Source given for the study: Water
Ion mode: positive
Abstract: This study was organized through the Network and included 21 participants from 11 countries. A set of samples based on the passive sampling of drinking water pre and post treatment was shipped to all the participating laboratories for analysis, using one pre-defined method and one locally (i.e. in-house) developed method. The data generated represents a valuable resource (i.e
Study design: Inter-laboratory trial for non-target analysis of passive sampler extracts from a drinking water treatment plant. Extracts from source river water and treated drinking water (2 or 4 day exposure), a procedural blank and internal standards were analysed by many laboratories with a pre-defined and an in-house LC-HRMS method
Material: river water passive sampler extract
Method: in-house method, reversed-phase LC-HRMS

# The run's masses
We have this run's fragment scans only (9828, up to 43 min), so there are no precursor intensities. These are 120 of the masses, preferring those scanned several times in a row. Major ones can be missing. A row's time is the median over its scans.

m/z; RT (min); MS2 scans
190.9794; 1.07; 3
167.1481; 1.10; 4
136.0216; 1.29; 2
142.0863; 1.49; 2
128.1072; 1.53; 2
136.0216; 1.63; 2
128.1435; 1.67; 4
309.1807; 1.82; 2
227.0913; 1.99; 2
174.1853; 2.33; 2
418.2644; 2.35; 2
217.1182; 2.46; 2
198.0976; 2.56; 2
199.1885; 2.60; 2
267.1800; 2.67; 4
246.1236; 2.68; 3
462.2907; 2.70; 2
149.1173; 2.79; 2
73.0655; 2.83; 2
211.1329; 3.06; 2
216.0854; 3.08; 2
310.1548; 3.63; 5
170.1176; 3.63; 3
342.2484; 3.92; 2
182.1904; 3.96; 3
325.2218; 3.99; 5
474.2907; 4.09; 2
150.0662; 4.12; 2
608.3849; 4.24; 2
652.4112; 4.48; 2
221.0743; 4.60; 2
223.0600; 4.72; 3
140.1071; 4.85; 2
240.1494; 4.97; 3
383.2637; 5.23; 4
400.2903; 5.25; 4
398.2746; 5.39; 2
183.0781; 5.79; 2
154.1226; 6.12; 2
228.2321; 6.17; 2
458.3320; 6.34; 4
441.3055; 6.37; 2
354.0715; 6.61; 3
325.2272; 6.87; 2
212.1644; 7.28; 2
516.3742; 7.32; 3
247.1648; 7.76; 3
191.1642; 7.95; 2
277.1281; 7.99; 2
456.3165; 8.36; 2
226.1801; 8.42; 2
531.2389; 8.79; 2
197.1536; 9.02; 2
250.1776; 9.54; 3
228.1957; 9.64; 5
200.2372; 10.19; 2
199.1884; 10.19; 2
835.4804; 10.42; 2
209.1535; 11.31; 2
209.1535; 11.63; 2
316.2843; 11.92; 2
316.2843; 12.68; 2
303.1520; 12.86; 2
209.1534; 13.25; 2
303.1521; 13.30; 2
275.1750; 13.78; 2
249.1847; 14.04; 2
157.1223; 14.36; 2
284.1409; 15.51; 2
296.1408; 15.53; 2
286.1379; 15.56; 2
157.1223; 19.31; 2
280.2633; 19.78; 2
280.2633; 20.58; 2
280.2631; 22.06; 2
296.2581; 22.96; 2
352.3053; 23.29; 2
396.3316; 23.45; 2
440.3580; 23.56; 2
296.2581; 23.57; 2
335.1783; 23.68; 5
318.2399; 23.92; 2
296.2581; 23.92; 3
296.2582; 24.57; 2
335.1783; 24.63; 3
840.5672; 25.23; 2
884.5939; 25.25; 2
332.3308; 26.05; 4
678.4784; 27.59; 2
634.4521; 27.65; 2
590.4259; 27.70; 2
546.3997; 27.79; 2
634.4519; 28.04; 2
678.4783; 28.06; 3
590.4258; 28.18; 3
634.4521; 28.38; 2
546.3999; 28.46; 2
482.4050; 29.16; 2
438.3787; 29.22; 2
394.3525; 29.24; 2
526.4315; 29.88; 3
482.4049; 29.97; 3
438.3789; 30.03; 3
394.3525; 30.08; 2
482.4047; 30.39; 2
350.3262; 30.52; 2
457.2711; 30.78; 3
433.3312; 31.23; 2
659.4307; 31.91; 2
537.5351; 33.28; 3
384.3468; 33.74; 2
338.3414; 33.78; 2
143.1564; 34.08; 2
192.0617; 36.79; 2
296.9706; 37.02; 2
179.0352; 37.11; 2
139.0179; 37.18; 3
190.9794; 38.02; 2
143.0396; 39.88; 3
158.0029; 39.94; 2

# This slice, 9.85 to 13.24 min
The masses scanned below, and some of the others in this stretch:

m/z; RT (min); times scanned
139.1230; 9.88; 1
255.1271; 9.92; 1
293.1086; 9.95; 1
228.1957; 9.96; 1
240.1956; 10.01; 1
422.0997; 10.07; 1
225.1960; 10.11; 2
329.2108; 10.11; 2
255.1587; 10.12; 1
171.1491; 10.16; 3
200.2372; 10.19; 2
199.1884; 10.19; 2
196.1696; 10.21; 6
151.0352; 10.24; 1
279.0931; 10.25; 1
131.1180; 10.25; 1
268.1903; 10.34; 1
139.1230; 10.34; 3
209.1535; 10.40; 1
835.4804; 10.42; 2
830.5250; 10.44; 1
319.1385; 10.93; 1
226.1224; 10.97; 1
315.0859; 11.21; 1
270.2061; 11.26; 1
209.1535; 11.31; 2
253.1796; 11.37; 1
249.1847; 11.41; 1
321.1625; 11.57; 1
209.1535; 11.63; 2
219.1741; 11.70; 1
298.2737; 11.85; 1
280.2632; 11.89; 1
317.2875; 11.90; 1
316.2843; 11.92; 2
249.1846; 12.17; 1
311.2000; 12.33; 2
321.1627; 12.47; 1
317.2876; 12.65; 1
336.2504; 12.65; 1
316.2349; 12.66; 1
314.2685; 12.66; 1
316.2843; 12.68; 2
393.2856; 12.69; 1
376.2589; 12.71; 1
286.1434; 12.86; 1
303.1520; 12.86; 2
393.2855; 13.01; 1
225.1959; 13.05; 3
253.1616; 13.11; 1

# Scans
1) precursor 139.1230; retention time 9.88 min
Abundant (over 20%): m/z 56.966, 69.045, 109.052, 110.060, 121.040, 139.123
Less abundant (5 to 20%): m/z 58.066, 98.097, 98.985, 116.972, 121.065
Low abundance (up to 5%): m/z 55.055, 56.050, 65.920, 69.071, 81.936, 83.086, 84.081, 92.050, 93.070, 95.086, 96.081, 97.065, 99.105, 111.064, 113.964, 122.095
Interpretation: Best ion formula, uncertain: C8H15N2+. The call may need more than this one scan.

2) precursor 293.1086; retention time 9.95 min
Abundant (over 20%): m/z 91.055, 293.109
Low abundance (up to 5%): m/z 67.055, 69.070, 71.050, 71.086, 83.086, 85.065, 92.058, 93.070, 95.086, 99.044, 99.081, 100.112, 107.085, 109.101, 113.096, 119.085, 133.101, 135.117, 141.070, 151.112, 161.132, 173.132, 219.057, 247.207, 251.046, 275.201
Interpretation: Ion formula C19H18OP+; adduct and structure open. A better scan would help confirm this.

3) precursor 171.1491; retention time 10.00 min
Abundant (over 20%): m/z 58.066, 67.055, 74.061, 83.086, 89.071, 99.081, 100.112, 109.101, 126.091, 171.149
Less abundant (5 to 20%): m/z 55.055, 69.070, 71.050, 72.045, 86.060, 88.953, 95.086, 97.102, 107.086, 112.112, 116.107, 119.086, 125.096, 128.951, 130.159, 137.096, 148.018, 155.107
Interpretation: C9H19N2O+; most likely C9H18N2O as [M+H]+. No structure assigned.
Annotated peaks: m/z 55.055 C4H7+; m/z 58.066 C3H8N+; m/z 67.055 C5H7+; m/z 69.070 C5H9+; m/z 71.050 C4H7O+; m/z 72.045 C3H6NO+ loss of C6H13N; m/z 74.061 C3H8NO+ loss of C6H11N; m/z 83.086 C6H11+ loss of C3H8N2O; m/z 86.060 C4H8NO+ loss of C5H11N; m/z 89.071 C3H9N2O+ loss of C6H10; m/z 95.086 C7H11+ loss of C2H8N2O; m/z 97.102 C7H13+ loss of C2H6N2O; m/z 99.081 C6H11O+ loss of C3H8N2; m/z 100.112 C6H14N+ loss of C3H5NO; m/z 107.086 C8H11+; m/z 109.101 C8H13+ loss of CH6N2O; m/z 112.112 C7H14N+ loss of C2H5NO; m/z 116.107 C6H14NO+ loss of C3H5N; m/z 125.096 C8H13O+ loss of CH6N2; m/z 126.091 C7H12NO+ loss of C2H7N; m/z 171.149 C9H19N2O+ (precursor)

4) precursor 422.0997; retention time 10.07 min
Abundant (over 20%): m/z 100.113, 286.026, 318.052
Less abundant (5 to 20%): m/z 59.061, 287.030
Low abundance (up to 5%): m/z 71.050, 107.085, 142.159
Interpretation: [M+H]+ of C20H20ClNO7; best candidate, uncertain: O-Des[2-aminoethyl]-O-carboxymethyl dehydroamlodipine, CCOC(=O)c1c(COCC(=O)O)nc(C)c(C(=O)OC)c1-c1ccccc1Cl. Class: Benzene and substituted derivatives.
Annotated peaks: m/z 100.113 C6H14N+; m/z 286.026 C15H9ClNO3+; m/z 318.052 C16H13ClNO4+
Structure candidates for C20H20ClNO7 [M+H]+, most likely first: 0.58 O-Des[2-aminoethyl]-O-carboxymethyl dehydroamlodipine, CCOC(=O)c1c(COCC(=O)O)nc(C)c(C(=O)OC)c1-c1ccccc1Cl; 0.42 not listed

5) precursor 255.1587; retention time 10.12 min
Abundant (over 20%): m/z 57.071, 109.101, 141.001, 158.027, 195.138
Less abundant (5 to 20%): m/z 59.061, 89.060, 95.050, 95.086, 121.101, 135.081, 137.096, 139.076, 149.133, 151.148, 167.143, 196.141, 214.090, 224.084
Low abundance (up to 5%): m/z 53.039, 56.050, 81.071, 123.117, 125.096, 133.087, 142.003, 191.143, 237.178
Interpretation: C14H23O4+; most likely C14H22O4 as [M+H]+. No structure assigned.
Annotated peaks: m/z 53.039 C4H5+; m/z 57.071 C4H9+; m/z 95.050 C6H7O+; m/z 95.086 C7H11+; m/z 109.101 C8H13+; m/z 121.101 C9H13+; m/z 125.096 C8H13O+; m/z 135.081 C9H11O+; m/z 137.096 C9H13O+; m/z 139.076 C8H11O2+; m/z 149.133 C11H17+; m/z 151.148 C11H19+; m/z 167.143 C11H19O+ loss of C3H4O3; m/z 191.143 C13H19O+ loss of CH2O2 + H2O; m/z 195.138 C12H19O2+ loss of C2H4O2

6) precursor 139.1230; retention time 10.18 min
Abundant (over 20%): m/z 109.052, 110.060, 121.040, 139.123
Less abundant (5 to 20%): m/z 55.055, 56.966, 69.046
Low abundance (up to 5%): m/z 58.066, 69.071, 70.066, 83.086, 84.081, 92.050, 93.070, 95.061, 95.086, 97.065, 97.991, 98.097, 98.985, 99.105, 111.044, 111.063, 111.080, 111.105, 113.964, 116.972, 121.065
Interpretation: Best ion formula, uncertain: C8H15N2+. The call may need more than this one scan.

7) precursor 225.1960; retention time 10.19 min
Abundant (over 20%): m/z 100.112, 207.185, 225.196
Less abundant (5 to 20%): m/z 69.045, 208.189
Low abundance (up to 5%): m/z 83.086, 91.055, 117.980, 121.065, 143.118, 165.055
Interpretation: [M+H]+ of C13H24N2O, probably Dicyclohexylurea, O=C(NC1CCCCC1)NC1CCCCC1. Class: Organic carbonic acids and derivatives.
Annotated peaks: m/z 69.045 C3H5N2+; m/z 100.112 C6H14N+ (piece *NC1CCCCC1); m/z 143.118 C7H15N2O+ (piece *NC(=O)NC1CCCCC1); m/z 207.185 C13H23N2+ loss of H2O; m/z 225.196 C13H25N2O+ (precursor)
Structure candidates for C13H24N2O [M+H]+, most likely first: 0.72 Dicyclohexylurea, O=C(NC1CCCCC1)NC1CCCCC1; 0.28 not listed

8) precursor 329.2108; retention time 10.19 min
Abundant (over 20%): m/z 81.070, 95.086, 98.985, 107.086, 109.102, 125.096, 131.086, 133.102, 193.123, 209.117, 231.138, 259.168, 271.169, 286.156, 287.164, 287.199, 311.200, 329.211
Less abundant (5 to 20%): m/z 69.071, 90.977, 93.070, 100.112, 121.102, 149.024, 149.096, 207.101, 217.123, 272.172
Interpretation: C21H29O3+; most likely C21H28O3 as [M+H]+. No structure assigned. Class: Benzopyrans.
Annotated peaks: m/z 69.071 C5H9+; m/z 81.070 C6H9+; m/z 93.070 C7H9+; m/z 95.086 C7H11+; m/z 107.086 C8H11+; m/z 109.102 C8H13+; m/z 121.102 C9H13+; m/z 125.096 C8H13O+; m/z 131.086 C10H11+; m/z 133.102 C10H13+; m/z 149.024 C8H5O3+; m/z 149.096 C10H13O+; m/z 193.123 C12H17O2+; m/z 207.101 C12H15O3+; m/z 209.117 C12H17O3+; m/z 217.123 C14H17O2+; m/z 231.138 C15H19O2+ loss of C6H10O; m/z 271.169 C18H23O2+ loss of C3H6O; m/z 286.156 C18H22O3+•; m/z 287.164 C18H23O3+ loss of C3H6; m/z 311.200 C21H27O2+ loss of H2O; m/z 329.211 C21H29O3+ (precursor)
Structure candidates for C21H28O3 [M+H]+, most likely first: 0.08 CCCCCc1cc(O)c2c(c1)OC(C)(C)C1=C2C(=O)C(C)CC1; 0.08 CCCCCc1cc(O)c2c(c1)OC(C)(C)C1=C2CC(C)CC1=O; 0.84 not listed

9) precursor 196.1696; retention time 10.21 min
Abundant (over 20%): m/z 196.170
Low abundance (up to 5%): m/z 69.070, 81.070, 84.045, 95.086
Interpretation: C12H22NO+; most likely C12H21NO as [M+H]+. No structure assigned.
Annotated peaks: m/z 69.070 C5H9+; m/z 81.070 C6H9+; m/z 84.045 C4H6NO+; m/z 95.086 C7H11+; m/z 196.170 C12H22NO+ (precursor)
Structure candidates for C12H21NO [M+H]+, most likely first: 0.15 Cornifronin A, CCCCC(C)C=C(C)C=CC(N)=O; 0.85 not listed

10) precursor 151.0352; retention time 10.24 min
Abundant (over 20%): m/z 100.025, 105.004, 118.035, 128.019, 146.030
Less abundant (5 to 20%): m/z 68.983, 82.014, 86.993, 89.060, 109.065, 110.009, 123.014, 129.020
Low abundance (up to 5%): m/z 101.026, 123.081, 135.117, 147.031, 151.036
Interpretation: Probably not a sample metabolite as such: magnesium adduct ion, MgC5H7N2O2+.

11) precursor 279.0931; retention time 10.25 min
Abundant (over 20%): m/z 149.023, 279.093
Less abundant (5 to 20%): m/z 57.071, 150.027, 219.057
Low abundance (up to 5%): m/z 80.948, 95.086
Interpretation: Best ion formula, uncertain: C18H16OP+.

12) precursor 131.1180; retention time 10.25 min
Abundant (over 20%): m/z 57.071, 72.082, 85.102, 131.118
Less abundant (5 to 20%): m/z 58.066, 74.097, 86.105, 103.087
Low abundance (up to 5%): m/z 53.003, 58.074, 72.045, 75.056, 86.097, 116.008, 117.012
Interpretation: C6H15N2O+; most likely C6H14N2O as [M+H]+. No structure assigned.
Annotated peaks: m/z 57.071 C4H9+ loss of C2H6N2O; m/z 58.066 C3H8N+ loss of C3H7NO; m/z 72.082 C4H10N+ loss of C2H5NO; m/z 74.097 C4H12N+ loss of C2H3NO; m/z 103.087 C4H11N2O+ loss of C2H4; m/z 131.118 C6H15N2O+ (precursor)
Structure candidates for C6H14N2O [M+H]+, most likely first: 0.31 N-butyl-N-ethylnitrous amide, CCCCN(CC)N=O; 0.69 not listed

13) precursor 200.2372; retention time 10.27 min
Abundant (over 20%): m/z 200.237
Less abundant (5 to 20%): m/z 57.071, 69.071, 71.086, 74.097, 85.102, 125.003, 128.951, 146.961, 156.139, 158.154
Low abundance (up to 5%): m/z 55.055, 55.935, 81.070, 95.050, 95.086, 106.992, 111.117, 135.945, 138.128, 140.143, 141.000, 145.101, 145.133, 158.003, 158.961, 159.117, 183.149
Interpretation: Ion formula C13H30N+; adduct and structure open.

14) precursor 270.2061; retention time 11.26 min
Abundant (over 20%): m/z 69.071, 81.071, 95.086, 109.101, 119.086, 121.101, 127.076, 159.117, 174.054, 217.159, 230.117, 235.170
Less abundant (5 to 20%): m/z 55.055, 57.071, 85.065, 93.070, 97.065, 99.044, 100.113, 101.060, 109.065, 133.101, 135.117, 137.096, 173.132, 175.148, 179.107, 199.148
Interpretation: C15H28NO3+; most likely C15H24O3 as [M+NH4]+. No structure assigned.
Annotated peaks: m/z 55.055 C4H7+; m/z 57.071 C4H9+; m/z 69.071 C5H9+; m/z 81.071 C6H9+; m/z 85.065 C5H9O+; m/z 93.070 C7H9+; m/z 95.086 C7H11+; m/z 97.065 C6H9O+; m/z 99.044 C5H7O2+; m/z 101.060 C5H9O2+; m/z 109.065 C7H9O+; m/z 109.101 C8H13+; m/z 119.086 C9H11+; m/z 121.101 C9H13+; m/z 127.076 C7H11O2+; m/z 133.101 C10H13+; m/z 135.117 C10H15+; m/z 137.096 C9H13O+; m/z 159.117 C12H15+; m/z 173.132 C13H17+; m/z 175.148 C13H19+; m/z 199.148 C15H19+; m/z 217.159 C15H21O+ loss of 2 H2O + NH3; m/z 235.170 C15H23O2+ loss of H2O + NH3

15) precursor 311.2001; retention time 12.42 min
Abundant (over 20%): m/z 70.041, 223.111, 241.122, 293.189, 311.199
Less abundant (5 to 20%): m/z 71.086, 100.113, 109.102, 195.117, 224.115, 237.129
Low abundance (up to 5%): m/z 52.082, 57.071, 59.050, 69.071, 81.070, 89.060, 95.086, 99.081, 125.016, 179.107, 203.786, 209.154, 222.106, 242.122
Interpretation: [M+H]+ of C21H26O2; a weak lead is Cannabinol, CCCCCc1cc(O)c2c(c1)OC(C)(C)c1ccc(C)cc1-2 or something close to it. Class: Benzopyrans.
Annotated peaks: m/z 71.086 C5H11+; m/z 81.070 C6H9+; m/z 95.086 C7H11+; m/z 99.081 C6H11O+; m/z 109.102 C8H13+; m/z 195.117 C15H15+; m/z 223.111 C16H15O+ loss of C5H12O; m/z 241.122 C16H17O2+ loss of C5H10; m/z 311.199 C21H27O2+ (precursor)
Structure candidates for C21H26O2 [M+H]+, most likely first: 0.19 Cannabinol, CCCCCc1cc(O)c2c(c1)OC(C)(C)c1ccc(C)cc1-2; 0.03 2,4,6-trimethyl-3-pentyl-6H-benzo[c]chromen-1-ol, CCCCCc1c(C)c(O)c2c(c1C)OC(C)c1ccccc1-2; 0.78 not listed

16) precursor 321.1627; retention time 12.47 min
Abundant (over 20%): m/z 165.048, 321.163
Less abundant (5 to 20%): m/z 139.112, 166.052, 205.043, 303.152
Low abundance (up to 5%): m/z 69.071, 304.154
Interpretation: C17H25N2O2S+; most likely C17H24N2O2S as [M+H]+. No structure assigned.
Annotated peaks: m/z 139.112 C9H15O+; m/z 165.048 C8H9N2S+; m/z 205.043 C10H9N2OS+; m/z 303.152 C17H23N2OS+ loss of H2O; m/z 321.163 C17H25N2O2S+ (precursor)

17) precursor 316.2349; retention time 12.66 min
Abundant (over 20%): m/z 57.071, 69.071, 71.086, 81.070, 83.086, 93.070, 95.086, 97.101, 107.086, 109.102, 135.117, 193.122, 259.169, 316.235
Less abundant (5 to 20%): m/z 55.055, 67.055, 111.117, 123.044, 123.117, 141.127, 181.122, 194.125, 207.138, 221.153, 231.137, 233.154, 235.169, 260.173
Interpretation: C21H31O2+; most likely C21H30O2 as [M+H]+. No structure assigned. What was isolated is the M+1 isotope of that ion.

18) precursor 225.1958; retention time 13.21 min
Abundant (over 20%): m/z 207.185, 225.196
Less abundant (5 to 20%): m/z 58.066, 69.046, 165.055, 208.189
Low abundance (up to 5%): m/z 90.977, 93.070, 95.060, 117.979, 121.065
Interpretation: C13H25N2O+; most likely C13H24N2O as [M+H]+. No structure assigned.
Annotated peaks: m/z 58.066 C3H8N+; m/z 69.046 C3H5N2+; m/z 93.070 C7H9+; m/z 95.060 C5H7N2+; m/z 207.185 C13H23N2+ loss of H2O; m/z 225.196 C13H25N2O+ (precursor)
Structure candidates for C13H24N2O [M+H]+, most likely first: 0.36 1-(1H-imidazol-2-yl)decan-1-ol, CCCCCCCCCC(O)c1ncc[nH]1; 0.12 1-(1H-imidazol-2-yl)decan-2-ol, CCCCCCCCC(O)Cc1ncc[nH]1; 0.04 CCCCCCCCCC(O)c1cnc[nH]1 (in silico); 0.48 not listed

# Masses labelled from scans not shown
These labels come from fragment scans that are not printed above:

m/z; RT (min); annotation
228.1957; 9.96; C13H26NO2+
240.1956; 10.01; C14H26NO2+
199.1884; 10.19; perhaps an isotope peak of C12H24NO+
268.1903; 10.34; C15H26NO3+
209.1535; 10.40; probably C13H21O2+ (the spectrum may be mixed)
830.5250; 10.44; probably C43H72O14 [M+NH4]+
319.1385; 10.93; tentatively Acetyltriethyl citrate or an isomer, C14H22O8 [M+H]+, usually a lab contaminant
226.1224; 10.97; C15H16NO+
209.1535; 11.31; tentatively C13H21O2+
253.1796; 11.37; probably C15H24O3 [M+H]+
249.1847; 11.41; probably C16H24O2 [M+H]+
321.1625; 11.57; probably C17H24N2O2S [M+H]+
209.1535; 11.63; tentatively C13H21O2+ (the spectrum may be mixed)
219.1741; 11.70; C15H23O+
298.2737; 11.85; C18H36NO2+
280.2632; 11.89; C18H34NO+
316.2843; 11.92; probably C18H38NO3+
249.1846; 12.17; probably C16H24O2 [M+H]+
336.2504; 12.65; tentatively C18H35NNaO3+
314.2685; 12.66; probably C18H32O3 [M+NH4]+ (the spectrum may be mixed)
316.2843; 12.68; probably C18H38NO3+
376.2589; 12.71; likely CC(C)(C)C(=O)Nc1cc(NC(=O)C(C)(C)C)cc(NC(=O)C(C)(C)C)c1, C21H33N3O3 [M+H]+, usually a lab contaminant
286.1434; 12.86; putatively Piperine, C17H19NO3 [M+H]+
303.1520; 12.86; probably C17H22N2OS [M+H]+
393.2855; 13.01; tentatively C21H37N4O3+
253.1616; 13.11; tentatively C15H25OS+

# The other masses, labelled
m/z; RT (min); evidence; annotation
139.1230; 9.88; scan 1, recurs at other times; tentatively C8H15N2+ (perhaps background, or a peak's tail)
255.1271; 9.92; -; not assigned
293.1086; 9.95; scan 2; probably C19H18OP+
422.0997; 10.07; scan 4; tentatively O-Des[2-aminoethyl]-O-carboxymethyl dehydroamlodipine, C20H20ClNO7 [M+H]+
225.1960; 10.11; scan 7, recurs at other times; likely Dicyclohexylurea, C13H24N2O [M+H]+, usually a lab contaminant (perhaps background, or a peak's tail)
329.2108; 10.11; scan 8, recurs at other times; probably C21H28O3 [M+H]+ (perhaps background, or a peak's tail)
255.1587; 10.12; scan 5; probably C14H22O4 [M+H]+
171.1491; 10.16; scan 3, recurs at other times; probably C9H18N2O [M+H]+ (perhaps background, or a peak's tail)
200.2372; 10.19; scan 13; probably C13H30N+
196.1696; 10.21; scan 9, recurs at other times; probably C12H21NO [M+H]+ (perhaps background, or a peak's tail)
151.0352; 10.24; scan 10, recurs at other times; probably a magnesium adduct ion (perhaps background, or a peak's tail)
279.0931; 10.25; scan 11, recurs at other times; tentatively C18H16OP+ (perhaps background, or a peak's tail)
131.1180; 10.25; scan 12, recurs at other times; probably C6H14N2O [M+H]+ (perhaps background, or a peak's tail)
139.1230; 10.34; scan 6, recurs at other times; tentatively C8H15N2+ (perhaps background, or a peak's tail)
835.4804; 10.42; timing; probably [M+Na]+ of the molecule that gives 830.5250 (C43H72O14)
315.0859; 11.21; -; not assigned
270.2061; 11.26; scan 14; probably C15H24O3 [M+NH4]+
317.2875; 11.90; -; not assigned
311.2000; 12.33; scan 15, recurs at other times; tentatively Cannabinol or an isomer, C21H26O2 [M+H]+ (perhaps background, or a peak's tail)
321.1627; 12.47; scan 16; probably C17H24N2O2S [M+H]+
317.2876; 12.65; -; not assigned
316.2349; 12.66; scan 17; perhaps an isotope peak of C21H31O2+
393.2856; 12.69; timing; probably [M+NH4]+ of the molecule that gives 376.2589 (C21H33N3O3), usually a lab contaminant
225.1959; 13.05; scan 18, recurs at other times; probably C13H24N2O [M+H]+ (perhaps background, or a peak's tail)

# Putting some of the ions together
- At 10.44 min, 2 masses probably come from one molecule, C43H72O14: 830.5250 [M+NH4]+ and 835.4804 [M+Na]+.
- At 12.71 min, 2 masses probably come from one molecule, likely CC(C)(C)C(=O)Nc1cc(NC(=O)C(C)(C)C)cc(NC(=O)C(C)(C)C)c1 (C21H33N3O3), usually a lab contaminant: 376.2589 [M+H]+ and 393.2856 [M+NH4]+.